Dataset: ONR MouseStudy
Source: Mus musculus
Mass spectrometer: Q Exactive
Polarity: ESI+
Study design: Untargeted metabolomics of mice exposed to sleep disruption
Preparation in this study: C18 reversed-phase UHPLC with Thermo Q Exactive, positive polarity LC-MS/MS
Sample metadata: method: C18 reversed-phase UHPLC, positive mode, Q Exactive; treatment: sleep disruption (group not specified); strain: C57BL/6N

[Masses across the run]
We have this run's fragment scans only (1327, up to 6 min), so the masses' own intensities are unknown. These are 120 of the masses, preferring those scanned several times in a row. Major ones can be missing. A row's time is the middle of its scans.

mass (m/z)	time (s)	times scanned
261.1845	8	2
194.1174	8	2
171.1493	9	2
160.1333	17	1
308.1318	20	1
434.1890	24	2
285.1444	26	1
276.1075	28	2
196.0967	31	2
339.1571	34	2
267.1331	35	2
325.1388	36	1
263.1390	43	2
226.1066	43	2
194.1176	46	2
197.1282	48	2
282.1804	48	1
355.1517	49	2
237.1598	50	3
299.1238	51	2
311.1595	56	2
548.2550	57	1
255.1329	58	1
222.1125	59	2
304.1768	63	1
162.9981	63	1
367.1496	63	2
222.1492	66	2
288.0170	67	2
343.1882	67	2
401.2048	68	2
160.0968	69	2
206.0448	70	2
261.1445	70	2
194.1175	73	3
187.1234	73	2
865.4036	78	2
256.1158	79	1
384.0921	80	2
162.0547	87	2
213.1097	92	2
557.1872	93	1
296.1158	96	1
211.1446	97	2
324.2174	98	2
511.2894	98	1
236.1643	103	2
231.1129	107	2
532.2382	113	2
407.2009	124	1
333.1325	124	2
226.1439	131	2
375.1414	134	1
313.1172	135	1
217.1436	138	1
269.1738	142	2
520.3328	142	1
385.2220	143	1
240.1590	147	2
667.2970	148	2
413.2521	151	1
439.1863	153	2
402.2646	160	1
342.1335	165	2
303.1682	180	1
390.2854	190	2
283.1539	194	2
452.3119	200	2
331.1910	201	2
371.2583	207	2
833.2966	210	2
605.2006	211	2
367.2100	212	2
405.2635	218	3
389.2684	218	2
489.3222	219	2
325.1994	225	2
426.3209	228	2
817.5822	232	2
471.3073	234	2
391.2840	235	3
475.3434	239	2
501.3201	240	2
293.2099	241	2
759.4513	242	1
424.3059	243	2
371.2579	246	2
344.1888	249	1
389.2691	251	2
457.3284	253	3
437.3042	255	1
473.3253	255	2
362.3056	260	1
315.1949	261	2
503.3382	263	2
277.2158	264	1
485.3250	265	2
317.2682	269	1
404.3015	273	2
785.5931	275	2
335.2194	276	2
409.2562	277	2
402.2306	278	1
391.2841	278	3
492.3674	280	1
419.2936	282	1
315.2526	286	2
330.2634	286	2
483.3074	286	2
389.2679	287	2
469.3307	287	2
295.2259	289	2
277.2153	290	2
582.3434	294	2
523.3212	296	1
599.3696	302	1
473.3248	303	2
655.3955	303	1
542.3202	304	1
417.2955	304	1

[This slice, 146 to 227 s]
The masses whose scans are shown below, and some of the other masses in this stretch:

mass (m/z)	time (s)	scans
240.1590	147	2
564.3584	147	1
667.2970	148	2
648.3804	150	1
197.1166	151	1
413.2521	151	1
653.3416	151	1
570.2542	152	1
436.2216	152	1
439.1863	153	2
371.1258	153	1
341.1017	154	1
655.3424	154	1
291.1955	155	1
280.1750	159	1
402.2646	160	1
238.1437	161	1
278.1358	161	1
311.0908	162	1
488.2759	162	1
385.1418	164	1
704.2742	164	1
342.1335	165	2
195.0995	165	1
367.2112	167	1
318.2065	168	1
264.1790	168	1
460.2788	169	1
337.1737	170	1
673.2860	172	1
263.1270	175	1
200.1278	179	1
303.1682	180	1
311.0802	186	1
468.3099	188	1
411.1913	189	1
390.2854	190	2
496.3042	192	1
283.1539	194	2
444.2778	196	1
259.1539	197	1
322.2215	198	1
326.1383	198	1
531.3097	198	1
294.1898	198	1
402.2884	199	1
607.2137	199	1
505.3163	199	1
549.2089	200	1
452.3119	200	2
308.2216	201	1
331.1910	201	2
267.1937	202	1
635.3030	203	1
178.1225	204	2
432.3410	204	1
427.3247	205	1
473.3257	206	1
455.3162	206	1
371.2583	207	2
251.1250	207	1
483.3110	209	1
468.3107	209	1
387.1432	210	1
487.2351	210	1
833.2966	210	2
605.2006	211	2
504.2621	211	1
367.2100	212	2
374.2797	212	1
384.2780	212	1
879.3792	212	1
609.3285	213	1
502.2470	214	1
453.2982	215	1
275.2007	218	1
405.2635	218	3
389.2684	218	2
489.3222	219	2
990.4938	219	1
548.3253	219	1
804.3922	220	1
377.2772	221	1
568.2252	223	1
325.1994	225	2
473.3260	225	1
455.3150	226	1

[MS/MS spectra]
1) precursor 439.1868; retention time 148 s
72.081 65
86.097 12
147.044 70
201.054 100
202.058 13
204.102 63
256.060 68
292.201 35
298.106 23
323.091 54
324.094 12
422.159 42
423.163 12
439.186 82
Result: Likely formula C24H26N2O6 ([M+H]+, ion C24H27N2O6+).
Assigned peaks:
- 72.081 C4H10N+
- 86.097 C5H12N+
- 147.044 C9H7O2+
- 201.054 C12H9O3+
- 204.102 C12H14NO2+
- 256.060 C14H10NO4+ (loss of C10H17NO2)
- 298.106 C17H16NO4+ (loss of C7H11NO2)
- 323.091 C19H15O5+ (loss of C5H12N2O)
- 422.159 C24H24NO6+ (loss of NH3)
- 439.186 C24H27N2O6+ precursor

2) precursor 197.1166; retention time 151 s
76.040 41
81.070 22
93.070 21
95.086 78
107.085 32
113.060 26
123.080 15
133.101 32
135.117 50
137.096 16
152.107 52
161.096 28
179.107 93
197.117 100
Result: Ion formula C11H17O3+; adduct and structure open.
Candidates for C11H16O3 [M+H]+, with the chance of each:
- Loliolide, CC1(C)CC(O)CC2(C)OC(=O)C=C12: 0.18
- other: 0.82
Assigned peaks:
- 81.070 C6H9+ (loss of C5H8O3)
- 93.070 C7H9+ (loss of C4H8O3)
- 95.086 C7H11+ (loss of C4H6O3)
- 107.085 C8H11+ (loss of C3H6O3)
- 113.060 C6H9O2+ (loss of C5H8O)
- 123.080 C8H11O+ (loss of C3H6O2)
- 133.101 C10H13+ (loss of CH2O2 + H2O)
- 135.117 C10H15+ (loss of CH2O3)
- 137.096 C9H13O+ (loss of C2H4O2)
- 161.096 C11H13O+ (loss of 2 H2O)
- 179.107 C11H15O2+ (loss of H2O)
- 197.117 C11H17O3+ precursor

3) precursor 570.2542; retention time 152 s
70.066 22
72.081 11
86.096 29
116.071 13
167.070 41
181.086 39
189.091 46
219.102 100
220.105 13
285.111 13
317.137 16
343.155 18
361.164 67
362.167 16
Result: Ion formula C27H40NO12+; adduct and structure open.
Assigned peaks:
- 167.070 C9H11O3+
- 181.086 C10H13O3+
- 189.091 C12H13O2+
- 219.102 C13H15O3+
- 285.111 C17H17O4+
- 317.137 C18H21O5+
- 343.155 C20H23O5+
- 361.164 C20H25O6+

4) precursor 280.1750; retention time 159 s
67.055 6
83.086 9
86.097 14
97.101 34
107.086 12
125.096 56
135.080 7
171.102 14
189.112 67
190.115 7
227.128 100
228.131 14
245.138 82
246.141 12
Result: Likely formula C12H22O6 ([M+NH4]+, ion C12H26NO6+).
Assigned peaks:
- 67.055 C5H7+
- 83.086 C6H11+ (loss of C6H15NO6)
- 97.101 C7H13+ (loss of C5H13NO6)
- 107.086 C8H11+
- 125.096 C8H13O+
- 135.080 C9H11O+
- 171.102 C9H15O3+
- 189.112 C9H17O4+ (loss of C3H9NO2)
- 227.128 C12H19O4+ (loss of 2 H2O + NH3)
- 245.138 C12H21O5+ (loss of H2O + NH3)

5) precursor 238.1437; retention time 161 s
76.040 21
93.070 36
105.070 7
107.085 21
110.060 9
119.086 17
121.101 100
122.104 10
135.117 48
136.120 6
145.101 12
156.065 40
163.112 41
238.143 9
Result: Ion formula C13H20NO3+; adduct and structure open.
Assigned peaks:
- 76.040 C2H6NO2+ (loss of C11H14O)
- 93.070 C7H9+ (loss of C6H11NO3)
- 105.070 C8H9+ (loss of C5H11NO3)
- 107.085 C8H11+ (loss of C5H9NO3)
- 110.060 C6H8NO+ (loss of C7H12O2)
- 119.086 C9H11+ (loss of C4H9NO3)
- 135.117 C10H15+ (loss of C3H5NO3)
- 145.101 C11H13+ (loss of C2H7NO3)
- 156.065 C7H10NO3+ (loss of C6H10)
- 163.112 C11H15O+ (loss of C2H5NO2)
- 238.143 C13H20NO3+ precursor

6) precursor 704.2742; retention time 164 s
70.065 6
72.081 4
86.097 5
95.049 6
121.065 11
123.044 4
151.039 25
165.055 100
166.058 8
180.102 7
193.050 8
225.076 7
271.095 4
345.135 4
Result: Ion formula C31H46NO17+; adduct and structure open.
Assigned peaks:
- 95.049 C6H7O+
- 121.065 C8H9O+
- 123.044 C7H7O2+
- 151.039 C8H7O3+
- 165.055 C9H9O3+
- 180.102 C10H14NO2+
- 193.050 C10H9O4+
- 225.076 C11H13O5+

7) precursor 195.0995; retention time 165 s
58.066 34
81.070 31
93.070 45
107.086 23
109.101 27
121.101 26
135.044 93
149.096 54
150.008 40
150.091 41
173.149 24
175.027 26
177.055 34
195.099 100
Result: Best ion formula, uncertain: C9H16NaO3+. The call may need more than this one scan.

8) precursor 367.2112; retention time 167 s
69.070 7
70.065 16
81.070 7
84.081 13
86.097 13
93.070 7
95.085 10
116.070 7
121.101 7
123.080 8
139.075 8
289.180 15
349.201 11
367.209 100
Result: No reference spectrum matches. Tentative formulas, best first: C21H27N4O2+ 0.27. Mass differences fit H2O to 349.201. Small ions: 116.070 C5H10NO2+, 95.085 C7H11+, 93.070 C7H9+, 86.097 C5H12N+, 84.081 C5H10N+, 81.070 C6H9+, 70.065 C4H8N+, 69.070 C5H9+.

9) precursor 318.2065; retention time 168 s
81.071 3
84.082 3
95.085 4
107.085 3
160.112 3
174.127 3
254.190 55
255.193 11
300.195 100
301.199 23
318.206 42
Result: Ion formula C19H28NO3+; adduct and structure open.
Assigned peaks:
- 254.190 C18H24N+ (loss of CH2O2 + H2O)
- 300.195 C19H26NO2+ (loss of H2O)
- 318.206 C19H28NO3+ precursor

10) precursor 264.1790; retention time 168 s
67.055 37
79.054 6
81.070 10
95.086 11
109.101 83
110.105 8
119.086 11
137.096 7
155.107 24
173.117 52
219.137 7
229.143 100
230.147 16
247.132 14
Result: A weak lead: MG 9:1;O, C12H22O5, [M+NH4]+.
Assigned peaks:
- 67.055 C5H7+
- 79.054 C6H7+
- 81.070 C6H9+
- 95.086 C7H11+
- 109.101 C8H13+
- 119.086 C9H11+
- 137.096 C9H13O+
- 155.107 C9H15O2+
- 173.117 C9H17O3+ (loss of C3H9NO2)
- 229.143 C12H21O4+ (loss of H2O + NH3)

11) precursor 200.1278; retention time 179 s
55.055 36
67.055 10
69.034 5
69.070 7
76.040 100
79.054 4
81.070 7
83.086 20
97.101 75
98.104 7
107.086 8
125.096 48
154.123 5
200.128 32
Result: Level 3: related to the [M+H-H2O]+ ion of 3-hydroxynonanoyl glycine, CCCCCCC(O)CC(=O)NCC(=O)O, with -CH2 (-14.0157 Da). Ion formula C10H18NO3+. The link is tentative.
Assigned peaks:
- 55.055 C4H7+ (loss of C6H11NO3)
- 67.055 C5H7+ (loss of C5H11NO3)
- 69.034 C4H5O+ (loss of C6H13NO2)
- 69.070 C5H9+ (loss of C5H9NO3)
- 76.040 C2H6NO2+ (loss of C8H12O)
- 79.054 C6H7+ (loss of C4H11NO3)
- 81.070 C6H9+ (loss of C4H9NO3)
- 83.086 C6H11+ (loss of C4H7NO3)
- 97.101 C7H13+ (loss of C3H5NO3)
- 107.086 C8H11+ (loss of C2H7NO3)
- 125.096 C8H13O+ (loss of C2H5NO2)
- 154.123 C9H16NO+ (loss of CH2O2)
- 200.128 C10H18NO3+ precursor

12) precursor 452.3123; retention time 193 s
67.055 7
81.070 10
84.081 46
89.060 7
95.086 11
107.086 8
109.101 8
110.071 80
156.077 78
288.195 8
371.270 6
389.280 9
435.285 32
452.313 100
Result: Likely formula C24H41N3O5 ([M+H]+, ion C24H42N3O5+). This scan alone may not settle the call.
Assigned peaks:
- 67.055 C5H7+
- 81.070 C6H9+
- 84.081 C5H10N+
- 95.086 C7H11+
- 107.086 C8H11+
- 109.101 C8H13+
- 110.071 C5H8N3+
- 156.077 C6H10N3O2+
- 288.195 C18H26NO2+ (loss of C6H16N2O3)
- 371.270 C23H35N2O2+
- 389.280 C23H37N2O3+ (loss of CH5NO2)
- 435.285 C24H39N2O5+ (loss of NH3)
- 452.313 C24H42N3O5+ precursor

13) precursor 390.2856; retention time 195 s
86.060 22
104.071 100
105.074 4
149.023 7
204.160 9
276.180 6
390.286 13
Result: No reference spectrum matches. Tentative formulas, best first: C20H40NO6+ 0.62. Assuming C20H40NO6+: assigned product ions: 276.180 C13H26NO5+, 204.160 C10H22NO3+, 149.023 C8H5O3+.

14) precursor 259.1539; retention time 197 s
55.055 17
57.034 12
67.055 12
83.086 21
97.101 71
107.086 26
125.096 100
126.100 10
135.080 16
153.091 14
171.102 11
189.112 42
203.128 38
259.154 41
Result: Likely formula C13H22O5 ([M+H]+, ion C13H23O5+). Likely class: Fatty Acyls.
Candidates for C13H22O5 [M+H]+, with the chance of each:
- COC(=O)CCCCCCCC(=O)OCC1CO1 (in silico): 0.05
- 9-[(3-methyloxiran-2-yl)methoxy]-9-oxononanoic acid, CC1OC1COC(=O)CCCCCCCC(=O)O: 0.04
- 10-(oxiran-2-ylmethoxy)-10-oxodecanoic acid, O=C(O)CCCCCCCCC(=O)OCC1CO1: 0.03
- other: 0.88
Assigned peaks:
- 55.055 C4H7+
- 57.034 C3H5O+
- 67.055 C5H7+ (loss of C8H16O5)
- 83.086 C6H11+ (loss of C7H12O5)
- 97.101 C7H13+ (loss of C6H10O5)
- 107.086 C8H11+ (loss of C5H12O5)
- 125.096 C8H13O+ (loss of C5H10O4)
- 135.080 C9H11O+
- 153.091 C9H13O2+ (loss of C4H10O3)
- 171.102 C9H15O3+ (loss of C4H8O2)
- 189.112 C9H17O4+ (loss of C4H6O)
- 203.128 C10H19O4+ (loss of C3H4O)
- 259.154 C13H23O5+ precursor

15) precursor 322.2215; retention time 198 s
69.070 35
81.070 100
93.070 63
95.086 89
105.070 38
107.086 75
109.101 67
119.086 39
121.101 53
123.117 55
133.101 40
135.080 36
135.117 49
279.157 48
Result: Best ion formula, uncertain: C15H32NO6+. The call may need more than this one scan.
Assigned peaks:
- 69.070 C5H9+
- 81.070 C6H9+
- 93.070 C7H9+
- 95.086 C7H11+
- 105.070 C8H9+
- 107.086 C8H11+
- 109.101 C8H13+
- 119.086 C9H11+
- 123.117 C9H15+
- 133.101 C10H13+
- 135.080 C9H11O+
- 135.117 C10H15+

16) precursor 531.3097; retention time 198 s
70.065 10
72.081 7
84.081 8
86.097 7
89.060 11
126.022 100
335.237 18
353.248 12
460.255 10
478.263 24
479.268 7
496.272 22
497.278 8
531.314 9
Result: Best ion formula, uncertain: C26H47N2O7S+.
Candidates for C26H43NO7S [M+NH4]+, with the chance of each:
- CC(CCC(=O)NCCS(=O)(=O)O)C1CCC2C3C(=O)C(O)C4CC(O)CCC4(C)C3CCC12C (in silico): 0.14
- other: 0.86
Assigned peaks:
- 70.065 C4H8N+
- 72.081 C4H10N+
- 84.081 C5H10N+
- 86.097 C5H12N+
- 126.022 C2H8NO3S+
- 478.263 C26H40NO5S+ (loss of 2 H2O + NH3)
- 496.272 C26H42NO6S+ (loss of H2O + NH3)
- 531.314 C26H47N2O7S+ precursor

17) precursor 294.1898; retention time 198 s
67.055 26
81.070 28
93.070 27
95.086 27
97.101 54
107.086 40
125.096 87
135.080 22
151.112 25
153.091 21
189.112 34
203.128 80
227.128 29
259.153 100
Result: Probably MG 10:1;O2, C13H24O6, as [M+NH4]+.
Assigned peaks:
- 67.055 C5H7+
- 81.070 C6H9+
- 93.070 C7H9+
- 95.086 C7H11+
- 97.101 C7H13+ (loss of C6H15NO6)
- 107.086 C8H11+
- 125.096 C8H13O+
- 135.080 C9H11O+
- 151.112 C10H15O+
- 153.091 C9H13O2+
- 189.112 C9H17O4+ (loss of C4H11NO2)
- 203.128 C10H19O4+ (loss of C3H9NO2)
- 227.128 C12H19O4+
- 259.153 C13H23O5+ (loss of H2O + NH3)

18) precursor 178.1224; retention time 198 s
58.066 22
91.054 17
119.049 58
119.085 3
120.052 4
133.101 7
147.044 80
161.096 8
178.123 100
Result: Likely formula C11H16NO ([M]+, ion C11H16NO+).
Candidates for C11H16NO [M]+, with the chance of each:
- (2-formylphenyl)methyl-trimethylazanium, C[N+](C)(C)Cc1ccccc1C=O: 0.31
- trimethyl(phenacyl)azanium, C[N+](C)(C)CC(=O)c1ccccc1: 0.18
- (3-formylphenyl)methyl-trimethylazanium, C[N+](C)(C)Cc1cccc(C=O)c1: 0.11
- other: 0.40
Assigned peaks:
- 58.066 C3H8N+ (loss of C8H8O)
- 91.054 C7H7+ (loss of C4H9NO)
- 119.049 C8H7O+ (loss of C3H9N)
- 133.101 C10H13+ (loss of CH3NO)
- 161.096 C11H13O+ (loss of NH3)
- 178.123 C11H16NO+ precursor

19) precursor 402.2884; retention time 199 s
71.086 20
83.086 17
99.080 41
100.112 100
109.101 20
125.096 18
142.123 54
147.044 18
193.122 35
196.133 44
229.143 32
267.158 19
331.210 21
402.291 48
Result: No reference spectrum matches. No formula scored well. Small ions: 109.101 C8H13+, 100.112 C6H14N+, 83.086 C6H11+, 71.086 C5H11+.

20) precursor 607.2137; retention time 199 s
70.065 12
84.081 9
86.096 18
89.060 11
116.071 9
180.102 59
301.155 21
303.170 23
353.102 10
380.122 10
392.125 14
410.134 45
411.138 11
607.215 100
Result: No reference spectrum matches. No formula scored well. Small ions: 116.071 C5H10NO2+, 89.060 C4H9O2+, 86.096 C5H12N+, 84.081 C5H10N+, 70.065 C4H8N+.

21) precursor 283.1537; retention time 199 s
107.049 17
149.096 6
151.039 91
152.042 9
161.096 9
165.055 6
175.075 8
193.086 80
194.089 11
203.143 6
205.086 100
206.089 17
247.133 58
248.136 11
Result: Likely formula C15H22O5 ([M+H]+, ion C15H23O5+).
Assigned peaks:
- 107.049 C7H7O+ (loss of C8H16O4)
- 149.096 C10H13O+ (loss of C5H10O4)
- 151.039 C8H7O3+ (loss of C7H16O2)
- 161.096 C11H13O+ (loss of C4H10O4)
- 165.055 C9H9O3+ (loss of C6H14O2)
- 193.086 C11H13O3+ (loss of C4H10O2)
- 203.143 C14H19O+ (loss of CH4O4)
- 205.086 C12H13O3+
- 247.133 C15H19O3+ (loss of 2 H2O)

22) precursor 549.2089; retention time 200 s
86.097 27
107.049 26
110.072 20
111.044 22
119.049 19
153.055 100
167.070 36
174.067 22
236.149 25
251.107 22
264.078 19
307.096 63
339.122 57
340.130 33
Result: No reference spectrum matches. No formula scored well. Small ions: 153.055 C8H9O3+, 86.097 C5H12N+.

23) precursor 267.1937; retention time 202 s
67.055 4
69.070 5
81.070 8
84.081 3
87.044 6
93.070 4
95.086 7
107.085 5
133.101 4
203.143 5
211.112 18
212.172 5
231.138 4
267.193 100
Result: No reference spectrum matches. No formula scored well. Small ions: 133.101 C10H13+, 107.085 C8H11+, 95.086 C7H11+, 93.070 C7H9+, 87.044 C4H7O2+, 81.070 C6H9+, 69.070 C5H9+, 67.055 C5H7+.

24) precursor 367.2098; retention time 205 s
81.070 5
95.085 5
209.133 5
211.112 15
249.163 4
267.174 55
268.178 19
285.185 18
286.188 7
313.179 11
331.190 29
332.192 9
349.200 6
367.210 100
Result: Ion formula C20H31O6+; adduct and structure open. This scan alone may not settle the call.
Assigned peaks:
- 81.070 C6H9+
- 95.085 C7H11+
- 249.163 C19H21+
- 267.174 C19H23O+
- 285.185 C19H25O2+
- 313.179 C20H25O3+ (loss of 3 H2O)
- 331.190 C20H27O4+ (loss of 2 H2O)
- 349.200 C20H29O5+ (loss of H2O)
- 367.210 C20H31O6+ precursor

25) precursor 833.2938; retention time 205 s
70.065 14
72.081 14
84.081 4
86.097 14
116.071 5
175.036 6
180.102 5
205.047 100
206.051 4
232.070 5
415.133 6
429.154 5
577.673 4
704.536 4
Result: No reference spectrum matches. No formula scored well. Small ions: 116.071 C5H10NO2+, 86.097 C5H12N+, 72.081 C4H10N+, 70.065 C4H8N+.

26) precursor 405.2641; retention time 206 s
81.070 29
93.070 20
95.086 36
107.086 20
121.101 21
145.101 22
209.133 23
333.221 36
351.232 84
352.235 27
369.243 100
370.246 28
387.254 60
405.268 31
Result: Likely formula C24H36O5 ([M+H]+, ion C24H37O5+). Likely class: Steroids and steroid derivatives.
Candidates for C24H36O5 [M+H]+, with the chance of each:
- 6,7-diketolithocholic acid, CC(CCC(=O)O)C1CCC2C3C(=O)C(=O)C4CC(O)CCC4(C)C3CCC12C: 0.05
- 3alpha,12alpha-Dihydroxy-6-oxo-5beta-chol-7-en-24-oic Acid, CC(CCC(=O)O)C1CCC2C3=CC(=O)C4CC(O)CCC4(C)C3CC(O)C21C: 0.04
- 2beta,3beta-Dihydroxy-6-oxo-5alpha-chol-7-en-24-oic acid, CC(CCC(=O)O)C1CCC2C3=CC(=O)C4CC(O)C(O)CC4(C)C3CCC21C: 0.03
- other: 0.88
Assigned peaks:
- 81.070 C6H9+
- 93.070 C7H9+
- 95.086 C7H11+
- 107.086 C8H11+
- 145.101 C11H13+
- 209.133 C16H17+
- 333.221 C24H29O+
- 351.232 C24H31O2+ (loss of 3 H2O)
- 369.243 C24H33O3+ (loss of 2 H2O)
- 387.254 C24H35O4+ (loss of H2O)

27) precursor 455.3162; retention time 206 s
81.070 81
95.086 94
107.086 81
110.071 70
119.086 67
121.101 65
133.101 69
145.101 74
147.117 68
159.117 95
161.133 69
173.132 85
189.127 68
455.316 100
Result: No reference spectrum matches. No formula scored well. Small ions: 173.132 C13H17+, 161.133 C12H17+, 159.117 C12H15+, 147.117 C11H15+, 145.101 C11H13+, 133.101 C10H13+, 119.086 C9H11+, 107.086 C8H11+, 95.086 C7H11+, 81.070 C6H9+.

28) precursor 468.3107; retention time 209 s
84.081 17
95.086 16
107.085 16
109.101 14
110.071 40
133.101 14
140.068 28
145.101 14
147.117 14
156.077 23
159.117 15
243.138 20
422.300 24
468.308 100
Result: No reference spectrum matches. No formula scored well. Small ions: 159.117 C12H15+, 147.117 C11H15+, 145.101 C11H13+, 133.101 C10H13+, 109.101 C8H13+, 107.085 C8H11+, 95.086 C7H11+, 84.081 C5H10N+.

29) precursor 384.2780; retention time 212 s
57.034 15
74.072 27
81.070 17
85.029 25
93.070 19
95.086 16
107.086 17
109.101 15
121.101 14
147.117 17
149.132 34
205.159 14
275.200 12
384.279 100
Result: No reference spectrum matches. No formula scored well. Small ions: 149.132 C11H17+, 147.117 C11H15+, 109.101 C8H13+, 107.086 C8H11+, 95.086 C7H11+, 93.070 C7H9+, 85.029 C4H5O2+, 81.070 C6H9+, 74.072 C2H8N3+, 57.034 C3H5O+.

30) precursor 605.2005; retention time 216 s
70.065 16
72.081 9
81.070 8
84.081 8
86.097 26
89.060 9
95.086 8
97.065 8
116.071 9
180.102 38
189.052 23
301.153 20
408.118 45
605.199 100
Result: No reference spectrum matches. No formula scored well. Small ions: 116.071 C5H10NO2+, 95.086 C7H11+, 89.060 C4H9O2+, 86.097 C5H12N+, 84.081 C5H10N+, 81.070 C6H9+, 72.081 C4H10N+, 70.065 C4H8N+.

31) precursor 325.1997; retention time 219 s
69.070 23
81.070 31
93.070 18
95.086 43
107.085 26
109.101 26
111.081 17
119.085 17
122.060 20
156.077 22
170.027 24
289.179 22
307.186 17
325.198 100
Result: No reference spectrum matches. No formula scored well. Mass differences fit 2 H2O to 289.179. Small ions: 122.060 C7H8NO+, 119.085 C9H11+, 111.081 C7H11O+, 109.101 C8H13+, 107.085 C8H11+, 95.086 C7H11+, 93.070 C7H9+, 81.070 C6H9+, 69.070 C5H9+.

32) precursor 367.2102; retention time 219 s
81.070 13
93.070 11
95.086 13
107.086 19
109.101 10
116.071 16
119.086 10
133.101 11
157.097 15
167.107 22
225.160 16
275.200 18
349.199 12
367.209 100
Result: Best ion formula, uncertain: C20H31O6+.
Assigned peaks:
- 81.070 C6H9+
- 93.070 C7H9+
- 95.086 C7H11+
- 107.086 C8H11+
- 109.101 C8H13+
- 119.086 C9H11+
- 133.101 C10H13+
- 167.107 C10H15O2+
- 275.200 C18H27O2+ (loss of C2H4O4)
- 349.199 C20H29O5+ (loss of H2O)
- 367.209 C20H31O6+ precursor

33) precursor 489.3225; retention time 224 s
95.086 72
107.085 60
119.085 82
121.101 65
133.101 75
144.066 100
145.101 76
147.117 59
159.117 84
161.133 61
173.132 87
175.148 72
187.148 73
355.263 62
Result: Ion formula C29H45O6+; adduct and structure open.
Candidates for C29H44O6 [M+H]+, with the chance of each:
- CC1(C)CCC2(C(=O)O)CCC3=C(CCC4C3(C)CCC3C4(C)CC(O)C(O)C3(C)C(=O)O)C2C1: 0.21
- other: 0.79
Assigned peaks:
- 95.086 C7H11+
- 107.085 C8H11+
- 119.085 C9H11+
- 133.101 C10H13+
- 145.101 C11H13+
- 147.117 C11H15+
- 159.117 C12H15+
- 161.133 C12H17+
- 173.132 C13H17+
- 175.148 C13H19+
- 187.148 C14H19+
- 355.263 C24H35O2+ (loss of C5H10O4)

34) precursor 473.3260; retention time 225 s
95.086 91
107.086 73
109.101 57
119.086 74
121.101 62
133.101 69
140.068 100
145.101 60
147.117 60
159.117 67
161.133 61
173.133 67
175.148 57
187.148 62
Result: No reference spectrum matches. No formula scored well. Small ions: 173.133 C13H17+, 161.133 C12H17+, 159.117 C12H15+, 147.117 C11H15+, 145.101 C11H13+, 133.101 C10H13+, 119.086 C9H11+, 109.101 C8H13+, 107.086 C8H11+, 95.086 C7H11+.

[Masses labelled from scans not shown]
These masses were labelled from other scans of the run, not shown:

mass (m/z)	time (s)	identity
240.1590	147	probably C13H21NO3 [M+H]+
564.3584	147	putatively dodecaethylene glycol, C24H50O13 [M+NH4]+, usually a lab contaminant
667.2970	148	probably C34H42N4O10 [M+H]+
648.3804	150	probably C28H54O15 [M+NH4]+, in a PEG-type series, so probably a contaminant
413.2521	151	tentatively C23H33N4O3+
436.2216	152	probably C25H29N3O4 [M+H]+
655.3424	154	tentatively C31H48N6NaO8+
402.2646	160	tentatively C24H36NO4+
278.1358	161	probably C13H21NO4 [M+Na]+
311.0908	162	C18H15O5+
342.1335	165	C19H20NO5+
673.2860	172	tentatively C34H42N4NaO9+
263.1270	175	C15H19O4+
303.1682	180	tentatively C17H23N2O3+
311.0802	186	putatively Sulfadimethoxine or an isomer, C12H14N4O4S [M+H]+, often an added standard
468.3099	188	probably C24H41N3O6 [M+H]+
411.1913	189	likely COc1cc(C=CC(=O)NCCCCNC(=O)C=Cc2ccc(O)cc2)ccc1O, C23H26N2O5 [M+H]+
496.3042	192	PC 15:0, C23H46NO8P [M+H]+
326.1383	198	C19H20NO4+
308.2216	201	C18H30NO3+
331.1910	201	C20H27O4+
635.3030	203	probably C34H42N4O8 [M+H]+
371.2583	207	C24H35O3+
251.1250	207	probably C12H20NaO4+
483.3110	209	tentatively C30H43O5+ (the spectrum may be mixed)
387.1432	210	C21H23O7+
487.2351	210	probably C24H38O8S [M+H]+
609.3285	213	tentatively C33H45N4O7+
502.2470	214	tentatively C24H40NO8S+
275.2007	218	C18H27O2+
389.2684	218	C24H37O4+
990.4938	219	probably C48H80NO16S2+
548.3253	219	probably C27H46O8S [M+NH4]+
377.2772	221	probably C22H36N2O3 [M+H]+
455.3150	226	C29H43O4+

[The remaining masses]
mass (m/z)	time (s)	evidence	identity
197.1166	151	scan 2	C11H17O3+
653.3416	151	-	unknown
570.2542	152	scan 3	C27H40NO12+
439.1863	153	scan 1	probably C24H26N2O6 [M+H]+
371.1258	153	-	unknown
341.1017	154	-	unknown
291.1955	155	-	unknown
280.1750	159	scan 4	probably C12H22O6 [M+NH4]+
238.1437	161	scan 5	C13H20NO3+
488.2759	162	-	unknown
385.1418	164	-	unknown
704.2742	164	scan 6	C31H46NO17+
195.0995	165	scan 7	tentatively C9H16NaO3+
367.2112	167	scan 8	unknown
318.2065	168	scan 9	C19H28NO3+
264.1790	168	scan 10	tentatively MG 9:1;O, C12H22O5 [M+NH4]+
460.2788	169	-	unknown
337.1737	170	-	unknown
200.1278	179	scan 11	C10H18NO3+
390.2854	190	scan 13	unknown
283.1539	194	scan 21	probably C15H22O5 [M+H]+
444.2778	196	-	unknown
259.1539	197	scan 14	probably C13H22O5 [M+H]+
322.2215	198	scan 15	tentatively C15H32NO6+
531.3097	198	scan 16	tentatively C26H47N2O7S+
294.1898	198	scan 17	likely MG 10:1;O2, C13H24O6 [M+NH4]+
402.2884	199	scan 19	unknown
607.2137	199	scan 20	unknown
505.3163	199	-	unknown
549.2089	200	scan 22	unknown
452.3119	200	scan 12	probably C24H41N3O5 [M+H]+
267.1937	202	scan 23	unknown
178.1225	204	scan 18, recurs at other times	probably C11H16NO [M]+ (perhaps background, or a peak's tail)
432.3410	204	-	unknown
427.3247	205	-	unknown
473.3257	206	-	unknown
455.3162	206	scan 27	unknown
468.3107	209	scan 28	unknown
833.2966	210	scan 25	unknown
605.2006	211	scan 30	unknown
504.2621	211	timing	probably [M+NH4]+ of the molecule that gives 487.2351 (C24H38O8S)
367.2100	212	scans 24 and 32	probably C20H31O6+
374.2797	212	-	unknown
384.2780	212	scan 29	unknown
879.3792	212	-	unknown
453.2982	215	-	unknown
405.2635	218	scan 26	probably C24H36O5 [M+H]+
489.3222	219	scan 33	C29H45O6+
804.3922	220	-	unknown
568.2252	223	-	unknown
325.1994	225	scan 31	unknown
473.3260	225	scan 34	unknown

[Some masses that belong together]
- At 210 s, 2 masses probably come from one molecule, C24H38O8S: 487.2351 [M+H]+ and 504.2621 [M+NH4]+.